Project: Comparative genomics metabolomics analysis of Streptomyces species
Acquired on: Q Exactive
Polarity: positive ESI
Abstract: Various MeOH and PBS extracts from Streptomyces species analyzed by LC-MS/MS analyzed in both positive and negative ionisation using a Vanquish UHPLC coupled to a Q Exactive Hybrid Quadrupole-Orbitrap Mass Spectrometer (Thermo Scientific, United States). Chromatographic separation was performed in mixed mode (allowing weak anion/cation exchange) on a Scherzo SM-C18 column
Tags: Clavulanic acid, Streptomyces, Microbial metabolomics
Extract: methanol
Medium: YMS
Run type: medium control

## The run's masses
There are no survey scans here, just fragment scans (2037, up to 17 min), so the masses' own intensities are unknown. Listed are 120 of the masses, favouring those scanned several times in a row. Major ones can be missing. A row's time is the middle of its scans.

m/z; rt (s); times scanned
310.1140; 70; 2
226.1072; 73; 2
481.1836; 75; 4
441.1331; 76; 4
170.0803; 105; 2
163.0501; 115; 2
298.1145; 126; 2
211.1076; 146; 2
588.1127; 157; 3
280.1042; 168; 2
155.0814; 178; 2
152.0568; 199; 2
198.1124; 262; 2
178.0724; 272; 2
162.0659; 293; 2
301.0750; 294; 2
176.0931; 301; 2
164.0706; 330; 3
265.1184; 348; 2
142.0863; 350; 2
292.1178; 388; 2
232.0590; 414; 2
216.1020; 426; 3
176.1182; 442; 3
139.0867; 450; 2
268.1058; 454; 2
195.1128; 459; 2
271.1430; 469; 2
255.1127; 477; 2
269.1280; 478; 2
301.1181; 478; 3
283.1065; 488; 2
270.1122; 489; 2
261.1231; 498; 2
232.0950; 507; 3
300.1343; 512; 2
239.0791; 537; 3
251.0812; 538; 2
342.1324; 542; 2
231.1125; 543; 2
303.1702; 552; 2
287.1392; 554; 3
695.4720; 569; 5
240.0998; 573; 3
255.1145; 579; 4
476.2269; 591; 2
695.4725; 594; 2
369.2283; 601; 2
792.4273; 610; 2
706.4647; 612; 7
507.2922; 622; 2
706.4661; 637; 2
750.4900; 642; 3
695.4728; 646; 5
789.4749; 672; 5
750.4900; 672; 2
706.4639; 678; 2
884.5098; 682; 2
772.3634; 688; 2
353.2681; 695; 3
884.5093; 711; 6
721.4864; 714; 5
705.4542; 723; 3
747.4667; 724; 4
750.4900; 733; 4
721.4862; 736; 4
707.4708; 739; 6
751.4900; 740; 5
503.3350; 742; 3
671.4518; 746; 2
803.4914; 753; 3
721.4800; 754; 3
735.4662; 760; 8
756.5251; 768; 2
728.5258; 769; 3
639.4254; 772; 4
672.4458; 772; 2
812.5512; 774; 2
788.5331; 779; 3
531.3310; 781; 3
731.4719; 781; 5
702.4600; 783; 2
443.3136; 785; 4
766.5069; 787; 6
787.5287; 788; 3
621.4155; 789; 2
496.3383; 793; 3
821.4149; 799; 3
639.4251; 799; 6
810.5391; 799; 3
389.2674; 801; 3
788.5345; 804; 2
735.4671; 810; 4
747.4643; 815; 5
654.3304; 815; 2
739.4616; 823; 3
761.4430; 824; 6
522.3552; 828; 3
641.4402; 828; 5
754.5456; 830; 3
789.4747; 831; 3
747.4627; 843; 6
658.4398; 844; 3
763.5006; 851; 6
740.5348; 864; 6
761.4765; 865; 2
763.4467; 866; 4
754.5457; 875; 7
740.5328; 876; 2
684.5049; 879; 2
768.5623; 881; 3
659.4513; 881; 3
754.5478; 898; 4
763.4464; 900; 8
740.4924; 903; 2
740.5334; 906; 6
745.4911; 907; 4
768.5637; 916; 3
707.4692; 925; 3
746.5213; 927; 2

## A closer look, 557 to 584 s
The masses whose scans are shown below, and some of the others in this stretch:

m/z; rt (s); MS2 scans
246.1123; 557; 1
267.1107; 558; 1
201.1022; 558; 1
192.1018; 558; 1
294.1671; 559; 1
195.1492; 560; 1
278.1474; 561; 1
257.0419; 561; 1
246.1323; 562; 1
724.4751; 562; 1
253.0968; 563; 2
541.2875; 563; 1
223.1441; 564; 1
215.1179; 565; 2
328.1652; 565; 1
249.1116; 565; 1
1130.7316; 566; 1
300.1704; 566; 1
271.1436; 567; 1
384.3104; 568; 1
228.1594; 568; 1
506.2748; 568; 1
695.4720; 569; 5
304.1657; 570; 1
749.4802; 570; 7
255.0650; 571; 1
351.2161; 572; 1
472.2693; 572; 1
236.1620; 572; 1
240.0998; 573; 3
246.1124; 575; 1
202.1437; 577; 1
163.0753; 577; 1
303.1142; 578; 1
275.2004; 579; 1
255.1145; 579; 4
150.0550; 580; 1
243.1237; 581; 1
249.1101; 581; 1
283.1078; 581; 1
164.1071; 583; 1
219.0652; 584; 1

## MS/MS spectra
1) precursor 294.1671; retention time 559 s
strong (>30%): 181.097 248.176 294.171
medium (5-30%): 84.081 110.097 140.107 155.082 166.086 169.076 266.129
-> Fragments with one fitting formula: 140.107 C8H14NO+, 110.097 C7H12N+, 84.081 C5H10N+.

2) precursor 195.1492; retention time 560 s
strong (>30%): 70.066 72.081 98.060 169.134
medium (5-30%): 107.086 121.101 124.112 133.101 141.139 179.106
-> Tentative composition C11H19N2O+. This ion alone may not settle the call.
Peaks:
m/z 169.134 C9H17N2O+ (C2H2 lost)
m/z 141.139 C8H17N2+ (C3H2O lost)
m/z 133.101 C10H13+ (CH6N2O lost)
m/z 124.112 C8H14N+ (C3H5NO lost)
m/z 121.101 C9H13+ (C2H6N2O lost)
m/z 107.086 C8H11+ (C3H8N2O lost)
m/z 98.060 C5H8NO+ (C6H11N lost)
m/z 72.081 C4H10N+
m/z 70.066 C4H8N+

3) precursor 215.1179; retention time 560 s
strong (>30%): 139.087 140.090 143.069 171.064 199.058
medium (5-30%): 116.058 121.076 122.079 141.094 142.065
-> The ion is C13H15N2O+. A better scan would help confirm this. Some main peaks are unassigned, so the spectrum may be mixed.

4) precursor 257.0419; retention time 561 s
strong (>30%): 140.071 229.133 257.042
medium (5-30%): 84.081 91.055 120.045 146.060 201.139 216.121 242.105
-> Fragments with one fitting formula: 140.071 C7H10NO2+, 91.055 C7H7+.

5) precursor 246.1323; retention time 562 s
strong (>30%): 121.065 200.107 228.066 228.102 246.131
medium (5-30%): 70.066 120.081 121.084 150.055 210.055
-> Fragments with one fitting formula: 120.081 C8H10N+.

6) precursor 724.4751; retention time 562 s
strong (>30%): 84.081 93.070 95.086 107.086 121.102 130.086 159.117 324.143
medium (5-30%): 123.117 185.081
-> Fragments with one fitting formula: 159.117 C12H15+, 130.086 C6H12NO2+, 123.117 C9H15+, 121.102 C9H13+, 107.086 C8H11+, 95.086 C7H11+, 93.070 C7H9+, 84.081 C5H10N+. Candidate ion formulas, none certain: C36H71NO11P+, score 0.42.

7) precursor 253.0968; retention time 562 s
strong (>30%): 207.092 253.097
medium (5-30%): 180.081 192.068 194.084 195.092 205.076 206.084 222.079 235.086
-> C15H13N2O2+; most likely C15H12N2O2 as [M+H]+. No structure assigned.
Peaks:
m/z 253.097 C15H13N2O2+ (precursor)
m/z 235.086 C15H11N2O+ (H2O lost)
m/z 207.092 C14H11N2+ (CH2O2 lost)
m/z 206.084 C14H10N2+•
m/z 205.076 C14H9N2+ (CH4O2 lost)
m/z 195.092 C13H11N2+ (C2H2O2 lost)
m/z 192.068 C13H8N2+•
m/z 180.081 C13H10N+ (C2H3NO2 lost)

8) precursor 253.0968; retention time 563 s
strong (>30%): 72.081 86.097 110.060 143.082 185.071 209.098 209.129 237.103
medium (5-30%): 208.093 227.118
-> The ion is C15H13N2O2+. A better scan would help confirm this.

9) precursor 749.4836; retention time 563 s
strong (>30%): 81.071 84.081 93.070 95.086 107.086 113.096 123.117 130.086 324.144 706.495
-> Fragments with one fitting formula: 130.086 C6H12NO2+, 123.117 C9H15+, 113.096 C7H13O+, 107.086 C8H11+, 95.086 C7H11+, 93.070 C7H9+, 84.081 C5H10N+, 81.071 C6H9+.

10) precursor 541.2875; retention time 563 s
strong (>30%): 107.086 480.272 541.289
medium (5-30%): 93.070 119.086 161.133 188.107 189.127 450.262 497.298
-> Tentatively COC1CCC=C(C)C(=O)Nc2ccc(O)c(c2)CC(C)CC(OC)C(O)C(C)C=C(C)C1OC(N)=O or a related isomer (C28H42N2O7, [M+Na]+).
Peaks:
m/z 541.289 C28H42N2NaO7+ (precursor)
m/z 497.298 C27H42N2NaO5+ (CO2 lost)
m/z 480.272 C27H39NNaO5+ (CH3NO2 lost)
m/z 450.262 C26H37NNaO4+ (C2H5NO3 lost)
m/z 189.127 C13H17O+
m/z 188.107 C12H14NO+
m/z 161.133 C12H17+
m/z 119.086 C9H11+
m/z 107.086 C8H11+
m/z 93.070 C7H9+

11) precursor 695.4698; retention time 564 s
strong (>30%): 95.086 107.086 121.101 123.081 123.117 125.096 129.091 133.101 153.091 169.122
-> Fragments with one fitting formula: 169.122 C10H17O2+, 133.101 C10H13+, 129.091 C7H13O2+, 125.096 C8H13O+, 123.117 C9H15+, 123.081 C8H11O+, 121.101 C9H13+, 107.086 C8H11+, 95.086 C7H11+.

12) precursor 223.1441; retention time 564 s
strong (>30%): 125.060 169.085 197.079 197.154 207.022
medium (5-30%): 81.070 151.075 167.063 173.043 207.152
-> The ion is C12H19N2O2+. Class: Carboxylic acids and derivatives. A better scan would help confirm this.
Peaks:
m/z 151.075 C9H11O2+ (C3H8N2 lost)
m/z 125.060 C7H9O2+ (C5H10N2 lost)
m/z 81.070 C6H9+

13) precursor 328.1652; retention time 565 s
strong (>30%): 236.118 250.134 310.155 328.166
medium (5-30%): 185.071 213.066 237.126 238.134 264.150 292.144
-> Tentative composition C18H22N3O3+.
Peaks:
m/z 328.166 C18H22N3O3+ (precursor)
m/z 310.155 C18H20N3O2+ (H2O lost)
m/z 292.144 C18H18N3O+ (2 H2O lost)
m/z 264.150 C17H18N3+ (CH2O2 + H2O lost)
m/z 250.134 C16H16N3+ (C2H6O3 lost)
m/z 238.134 C15H16N3+ (C3H6O3 lost)
m/z 237.126 C15H15N3+•
m/z 236.118 C15H14N3+ (C3H8O3 lost)
m/z 213.066 C12H9N2O2+
m/z 185.071 C11H9N2O+

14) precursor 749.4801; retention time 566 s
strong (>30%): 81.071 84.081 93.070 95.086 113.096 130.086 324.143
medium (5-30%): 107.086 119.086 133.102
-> Fragments with one fitting formula: 133.102 C10H13+, 130.086 C6H12NO2+, 119.086 C9H11+, 113.096 C7H13O+, 107.086 C8H11+, 95.086 C7H11+, 93.070 C7H9+, 84.081 C5H10N+. Candidate ion formulas, none certain: C37H69N2O13+, score 0.13.

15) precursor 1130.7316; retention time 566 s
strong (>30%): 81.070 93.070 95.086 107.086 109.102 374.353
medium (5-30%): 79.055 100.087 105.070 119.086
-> C58H104N3O18+; most likely C58H103N3O18 as [M+H]+. No structure assigned. Class: Macrolides and analogues.
Peaks:
m/z 374.353 C24H44N3+
m/z 119.086 C9H11+
m/z 109.102 C8H13+
m/z 107.086 C8H11+
m/z 105.070 C8H9+
m/z 100.087 C4H10N3+
m/z 95.086 C7H11+
m/z 93.070 C7H9+
m/z 81.070 C6H9+
m/z 79.055 C6H7+

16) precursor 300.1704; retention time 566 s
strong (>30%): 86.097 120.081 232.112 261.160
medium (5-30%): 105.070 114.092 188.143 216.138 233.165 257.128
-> Candidate ion formulas, none certain: C17H22N3O2+, score 0.80. If right, neutral C17H21N3O2, [M+H]+. If C17H22N3O2+: assigned product ions: 261.160 C15H21N2O2+, 257.128 C15H17N2O2+, 233.165 C14H21N2O+, 216.138 C14H18NO+, 188.143 C13H18N+, 120.081 C8H10N+, 114.092 C6H12NO+, 105.070 C8H9+, 86.097 C5H12N+.

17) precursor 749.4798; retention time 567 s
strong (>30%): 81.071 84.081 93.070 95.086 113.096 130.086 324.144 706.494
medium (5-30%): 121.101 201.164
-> Fragments with one fitting formula: 130.086 C6H12NO2+, 121.101 C9H13+, 113.096 C7H13O+, 95.086 C7H11+, 93.070 C7H9+, 84.081 C5H10N+. Candidate ion formulas, none certain: C37H69N2O13+, score 0.14.

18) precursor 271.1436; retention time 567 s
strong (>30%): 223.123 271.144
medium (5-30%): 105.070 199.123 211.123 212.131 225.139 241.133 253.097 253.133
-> Tentative composition C16H19N2O2+.
Peaks:
m/z 271.144 C16H19N2O2+ (precursor)
m/z 253.133 C16H17N2O+ (H2O lost)
m/z 241.133 C15H17N2O+ (CH2O lost)
m/z 225.139 C15H17N2+ (CH2O2 lost)
m/z 223.123 C15H15N2+ (CH4O2 lost)
m/z 212.131 C14H16N2+•
m/z 211.123 C14H15N2+ (C2H4O2 lost)
m/z 199.123 C13H15N2+ (C3H4O2 lost)
m/z 105.070 C8H9+

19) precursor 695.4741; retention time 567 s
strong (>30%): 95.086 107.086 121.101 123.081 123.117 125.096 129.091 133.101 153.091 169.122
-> Tentative composition C39H67O10+.
Peaks:
m/z 169.122 C10H17O2+
m/z 153.091 C9H13O2+
m/z 133.101 C10H13+
m/z 129.091 C7H13O2+
m/z 125.096 C8H13O+
m/z 123.117 C9H15+
m/z 123.081 C8H11O+
m/z 121.101 C9H13+
m/z 107.086 C8H11+
m/z 95.086 C7H11+
Candidates for C39H66O10 [M+H]+, with the chance of each:
6% CC1CC(C)C(O)(CO)OC1C1CC(C)C(C2(C)CCC(C3(C)CC(C)C4(OC(CC5CCC(C)C(C(C)C(=O)O)O5)CCC4C)O3)O2)O1
5% COC1CC(CC2CCC(C)C(C(C)C(=O)O)O2)OC2(OC(C)(C3CCC(C)(C4OC(C5OC(O)C(C)CC5C)CC4C)O3)CC2C)C1C
4% CC(=CC(C)C(=O)O)CCC(O)CC1CC(O)C(C)C2(O1)OC(C)(C1CCC(C)(C3OC(C4OC(CO)C(C)CC4C)CC3C)O1)CC2C
85% other

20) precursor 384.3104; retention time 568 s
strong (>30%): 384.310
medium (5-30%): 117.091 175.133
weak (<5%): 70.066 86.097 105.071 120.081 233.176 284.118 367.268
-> Tentative composition C22H42NO4+.
Peaks:
m/z 384.310 C22H42NO4+ (precursor)
m/z 233.176 C12H25O4+
m/z 175.133 C9H19O3+
m/z 120.081 C8H10N+
m/z 117.091 C6H13O2+
m/z 105.071 C8H9+
m/z 86.097 C5H12N+
m/z 70.066 C4H8N+

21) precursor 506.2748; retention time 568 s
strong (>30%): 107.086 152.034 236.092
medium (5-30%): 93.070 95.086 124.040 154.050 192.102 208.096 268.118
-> C27H40NO8+; most likely C27H39NO8 as [M+H]+. No structure assigned.
Peaks:
m/z 268.118 C13H18NO5+
m/z 236.092 C12H14NO4+
m/z 208.096 C11H14NO3+
m/z 192.102 C11H14NO2+
m/z 154.050 C7H8NO3+
m/z 152.034 C7H6NO3+
m/z 124.040 C6H6NO2+
m/z 107.086 C8H11+
m/z 95.086 C7H11+
m/z 93.070 C7H9+
Candidates for C27H39NO8 [M+H]+, with the chance of each:
12% COC1CCC=C(C)C(=O)NC2=CC(=O)C(O)=C(CC(C)CC(OC)C(O)C(C)C=C(C)C1O)C2=O (in silico)
88% other

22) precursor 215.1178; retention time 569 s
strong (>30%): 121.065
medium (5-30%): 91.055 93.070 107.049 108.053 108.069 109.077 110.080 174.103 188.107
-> C13H15N2O+; most likely C13H14N2O as [M+H]+. No structure assigned.
Peaks:
m/z 188.107 C12H14NO+ (HCN lost)
m/z 121.065 C8H9O+ (C5H6N2 lost)
m/z 107.049 C7H7O+
m/z 93.070 C7H9+
m/z 91.055 C7H7+
Candidates for C13H14N2O [M+H]+, with the chance of each:
15% N-[(4-methoxyphenyl)methyl]pyridin-2-amine, COc1ccc(CNc2ccccn2)cc1
85% other

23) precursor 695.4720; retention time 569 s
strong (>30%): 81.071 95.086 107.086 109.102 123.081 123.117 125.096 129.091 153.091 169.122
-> Tentative composition C39H67O10+.
Peaks:
m/z 169.122 C10H17O2+
m/z 153.091 C9H13O2+
m/z 129.091 C7H13O2+
m/z 125.096 C8H13O+
m/z 123.117 C9H15+
m/z 123.081 C8H11O+
m/z 109.102 C8H13+
m/z 107.086 C8H11+
m/z 95.086 C7H11+
m/z 81.071 C6H9+
Candidates for C39H66O10 [M+H]+, with the chance of each:
6% CC1CC(C)C(O)(CO)OC1C1CC(C)C(C2(C)CCC(C3(C)CC(C)C4(OC(CC5CCC(C)C(C(C)C(=O)O)O5)CCC4C)O3)O2)O1
5% COC1CC(CC2CCC(C)C(C(C)C(=O)O)O2)OC2(OC(C)(C3CCC(C)(C4OC(C5OC(O)C(C)CC5C)CC4C)O3)CC2C)C1C
4% CC(=CC(C)C(=O)O)CCC(O)CC1CC(O)C(C)C2(O1)OC(C)(C1CCC(C)(C3OC(C4OC(CO)C(C)CC4C)CC3C)O1)CC2C
85% other

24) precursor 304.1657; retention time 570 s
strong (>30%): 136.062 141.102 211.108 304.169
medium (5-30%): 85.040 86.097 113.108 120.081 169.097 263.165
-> C16H22N3O3+; most likely C16H21N3O3 as [M+H]+. No structure assigned. Class: Carboxylic acids and derivatives.
Peaks:
m/z 304.169 C16H22N3O3+ (precursor)
m/z 211.108 C10H15N2O3+ (C6H7N lost)
m/z 169.097 C8H13N2O2+
m/z 141.102 C7H13N2O+
m/z 120.081 C8H10N+
m/z 113.108 C6H13N2+
m/z 86.097 C5H12N+
m/z 85.040 C3H5N2O+
Candidates for C16H21N3O3 [M+H]+, with the chance of each:
16% CC(C)CC1NC(=O)C(CC(=O)Nc2ccccc2)NC1=O (in silico)
84% other

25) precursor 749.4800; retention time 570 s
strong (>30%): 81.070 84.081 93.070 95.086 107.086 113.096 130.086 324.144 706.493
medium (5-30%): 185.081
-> Fragments with one fitting formula: 130.086 C6H12NO2+, 113.096 C7H13O+, 107.086 C8H11+, 95.086 C7H11+, 93.070 C7H9+, 84.081 C5H10N+, 81.070 C6H9+. Candidate ion formulas, none certain: C37H69N2O13+, score 0.10.

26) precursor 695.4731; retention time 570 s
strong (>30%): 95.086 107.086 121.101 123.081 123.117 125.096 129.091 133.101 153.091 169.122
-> Tentative composition C39H67O10+.
Peaks:
m/z 169.122 C10H17O2+
m/z 153.091 C9H13O2+
m/z 133.101 C10H13+
m/z 129.091 C7H13O2+
m/z 125.096 C8H13O+
m/z 123.117 C9H15+
m/z 123.081 C8H11O+
m/z 121.101 C9H13+
m/z 107.086 C8H11+
m/z 95.086 C7H11+
Candidates for C39H66O10 [M+H]+, with the chance of each:
6% CC1CC(C)C(O)(CO)OC1C1CC(C)C(C2(C)CCC(C3(C)CC(C)C4(OC(CC5CCC(C)C(C(C)C(=O)O)O5)CCC4C)O3)O2)O1
5% COC1CC(CC2CCC(C)C(C(C)C(=O)O)O2)OC2(OC(C)(C3CCC(C)(C4OC(C5OC(O)C(C)CC5C)CC4C)O3)CC2C)C1C
4% CC(=CC(C)C(=O)O)CCC(O)CC1CC(O)C(C)C2(O1)OC(C)(C1CCC(C)(C3OC(C4OC(CO)C(C)CC4C)CC3C)O1)CC2C
85% other

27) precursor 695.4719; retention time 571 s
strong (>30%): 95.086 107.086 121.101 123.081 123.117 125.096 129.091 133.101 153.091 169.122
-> Tentative composition C39H67O10+.
Peaks:
m/z 169.122 C10H17O2+
m/z 153.091 C9H13O2+
m/z 133.101 C10H13+
m/z 129.091 C7H13O2+
m/z 125.096 C8H13O+
m/z 123.117 C9H15+
m/z 123.081 C8H11O+
m/z 121.101 C9H13+
m/z 107.086 C8H11+
m/z 95.086 C7H11+
Candidates for C39H66O10 [M+H]+, with the chance of each:
6% CC1CC(C)C(O)(CO)OC1C1CC(C)C(C2(C)CCC(C3(C)CC(C)C4(OC(CC5CCC(C)C(C(C)C(=O)O)O5)CCC4C)O3)O2)O1
5% COC1CC(CC2CCC(C)C(C(C)C(=O)O)O2)OC2(OC(C)(C3CCC(C)(C4OC(C5OC(O)C(C)CC5C)CC4C)O3)CC2C)C1C
4% CC(=CC(C)C(=O)O)CCC(O)CC1CC(O)C(C)C2(O1)OC(C)(C1CCC(C)(C3OC(C4OC(CO)C(C)CC4C)CC3C)O1)CC2C
85% other

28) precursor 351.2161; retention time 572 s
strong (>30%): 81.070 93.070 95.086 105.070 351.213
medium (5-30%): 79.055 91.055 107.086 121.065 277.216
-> C20H30O5, [M+H]+: C1(=O)C=C2C(C)C3C(O)CC4C(C)(CO)CCCC4(C)C3CC2(O)O1 or an isomer (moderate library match). Ambiguous: 4-acetyloxy-8-(3-oxo-2-pent-2-enylcyclopenten-1-yl)octanoic acid (CCC=CCC1=C(CCCCC(CCC(=O)O)OC(C)=O)CCC1=O) fits too. Compound class: Organoheterocyclic compounds > Naphthofurans.
Peaks:
m/z 351.213 C20H31O5+ (precursor)
m/z 121.065 C8H9O+
m/z 107.086 C8H11+
m/z 105.070 C8H9+
m/z 95.086 C7H11+
m/z 93.070 C7H9+
m/z 91.055 C7H7+
m/z 81.070 C6H9+
m/z 79.055 C6H7+

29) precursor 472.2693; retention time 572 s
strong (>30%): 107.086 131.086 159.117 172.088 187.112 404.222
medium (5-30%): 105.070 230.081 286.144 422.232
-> The ion is C27H38NO6+.
Peaks:
m/z 422.232 C26H32NO4+
m/z 404.222 C26H30NO3+
m/z 286.144 C17H20NO3+
m/z 230.081 C13H12NO3+
m/z 187.112 C13H15O+
m/z 172.088 C12H12O+•
m/z 159.117 C12H15+
m/z 131.086 C10H11+
m/z 107.086 C8H11+
m/z 105.070 C8H9+

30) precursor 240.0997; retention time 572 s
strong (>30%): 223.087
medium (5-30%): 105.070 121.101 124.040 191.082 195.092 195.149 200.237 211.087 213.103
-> Tentative composition C13H15NNaO2+. This ion alone may not settle the call. Some main peaks are unassigned, so the spectrum may be mixed.

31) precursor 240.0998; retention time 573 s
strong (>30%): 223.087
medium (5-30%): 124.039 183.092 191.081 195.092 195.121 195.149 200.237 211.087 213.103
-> Tentative composition C13H15NNaO2+. This ion alone may not settle the call. Some main peaks are unassigned, so the spectrum may be mixed.

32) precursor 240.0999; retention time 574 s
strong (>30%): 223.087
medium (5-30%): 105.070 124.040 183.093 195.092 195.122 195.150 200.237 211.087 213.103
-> Tentative composition C13H15NNaO2+. This ion alone may not settle the call. Some main peaks are unassigned, so the spectrum may be mixed.

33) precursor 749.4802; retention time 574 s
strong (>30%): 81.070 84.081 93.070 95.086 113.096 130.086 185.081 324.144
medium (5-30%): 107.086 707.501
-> Fragments with one fitting formula: 130.086 C6H12NO2+, 113.096 C7H13O+, 107.086 C8H11+, 95.086 C7H11+, 93.070 C7H9+, 84.081 C5H10N+, 81.070 C6H9+.

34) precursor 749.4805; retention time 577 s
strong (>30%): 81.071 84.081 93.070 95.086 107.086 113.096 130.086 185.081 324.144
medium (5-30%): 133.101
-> Fragments with one fitting formula: 133.101 C10H13+, 130.086 C6H12NO2+, 113.096 C7H13O+, 107.086 C8H11+, 95.086 C7H11+, 93.070 C7H9+, 84.081 C5H10N+, 81.071 C6H9+. Candidate ion formulas, none certain: C37H69N2O13+, score 0.09.

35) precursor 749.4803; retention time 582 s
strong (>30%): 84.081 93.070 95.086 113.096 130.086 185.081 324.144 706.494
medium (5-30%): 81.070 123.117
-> Fragments with one fitting formula: 130.086 C6H12NO2+, 123.117 C9H15+, 113.096 C7H13O+, 95.086 C7H11+, 93.070 C7H9+, 84.081 C5H10N+, 81.070 C6H9+.

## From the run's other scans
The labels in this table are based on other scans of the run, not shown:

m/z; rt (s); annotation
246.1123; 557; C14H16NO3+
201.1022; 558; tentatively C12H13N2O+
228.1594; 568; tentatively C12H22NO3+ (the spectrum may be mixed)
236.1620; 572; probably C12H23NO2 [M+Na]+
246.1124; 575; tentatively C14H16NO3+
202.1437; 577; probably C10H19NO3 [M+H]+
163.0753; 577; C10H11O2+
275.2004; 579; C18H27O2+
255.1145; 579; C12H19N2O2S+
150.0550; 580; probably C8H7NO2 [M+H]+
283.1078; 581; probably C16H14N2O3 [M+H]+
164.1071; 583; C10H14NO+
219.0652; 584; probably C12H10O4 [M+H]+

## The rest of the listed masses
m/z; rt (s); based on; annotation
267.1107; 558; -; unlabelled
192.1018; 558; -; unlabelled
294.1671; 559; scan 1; unlabelled
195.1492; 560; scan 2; tentatively C11H19N2O+
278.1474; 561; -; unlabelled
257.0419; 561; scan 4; unlabelled
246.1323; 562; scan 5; unlabelled
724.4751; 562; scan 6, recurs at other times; unlabelled (perhaps background, or a peak's tail)
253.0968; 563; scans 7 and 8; probably C15H12N2O2 [M+H]+
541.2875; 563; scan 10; tentatively COC1CCC=C(C)C(=O)Nc2ccc(O)c(c2)CC(C)CC(OC)C(O)C(C)C=C(C)C1OC(N)=O or an isomer, C28H42N2O7 [M+Na]+
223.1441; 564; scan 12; probably C12H19N2O2+
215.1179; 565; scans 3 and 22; probably C13H14N2O [M+H]+
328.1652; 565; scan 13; tentatively C18H22N3O3+
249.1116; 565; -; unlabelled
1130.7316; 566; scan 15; probably C58H103N3O18 [M+H]+
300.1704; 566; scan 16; unlabelled
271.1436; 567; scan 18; tentatively C16H19N2O2+
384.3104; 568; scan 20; tentatively C22H42NO4+
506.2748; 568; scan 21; probably C27H39NO8 [M+H]+
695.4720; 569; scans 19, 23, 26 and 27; tentatively C39H67O10+
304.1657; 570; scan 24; probably C16H21N3O3 [M+H]+
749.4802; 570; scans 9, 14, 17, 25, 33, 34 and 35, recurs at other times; unlabelled (perhaps background, or a peak's tail)
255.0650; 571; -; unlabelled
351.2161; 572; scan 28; tentatively CC1C2=CC(=O)OC2(O)CC2C1C(O)CC1C(C)(CO)CCCC21C or an isomer, C20H30O5 [M+H]+
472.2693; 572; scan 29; C27H38NO6+
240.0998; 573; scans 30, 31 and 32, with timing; tentatively C13H15NNaO2+ (the spectrum may be mixed), though it may just be [M+K]+ of the molecule that gives 202.1437 (C10H19NO3)
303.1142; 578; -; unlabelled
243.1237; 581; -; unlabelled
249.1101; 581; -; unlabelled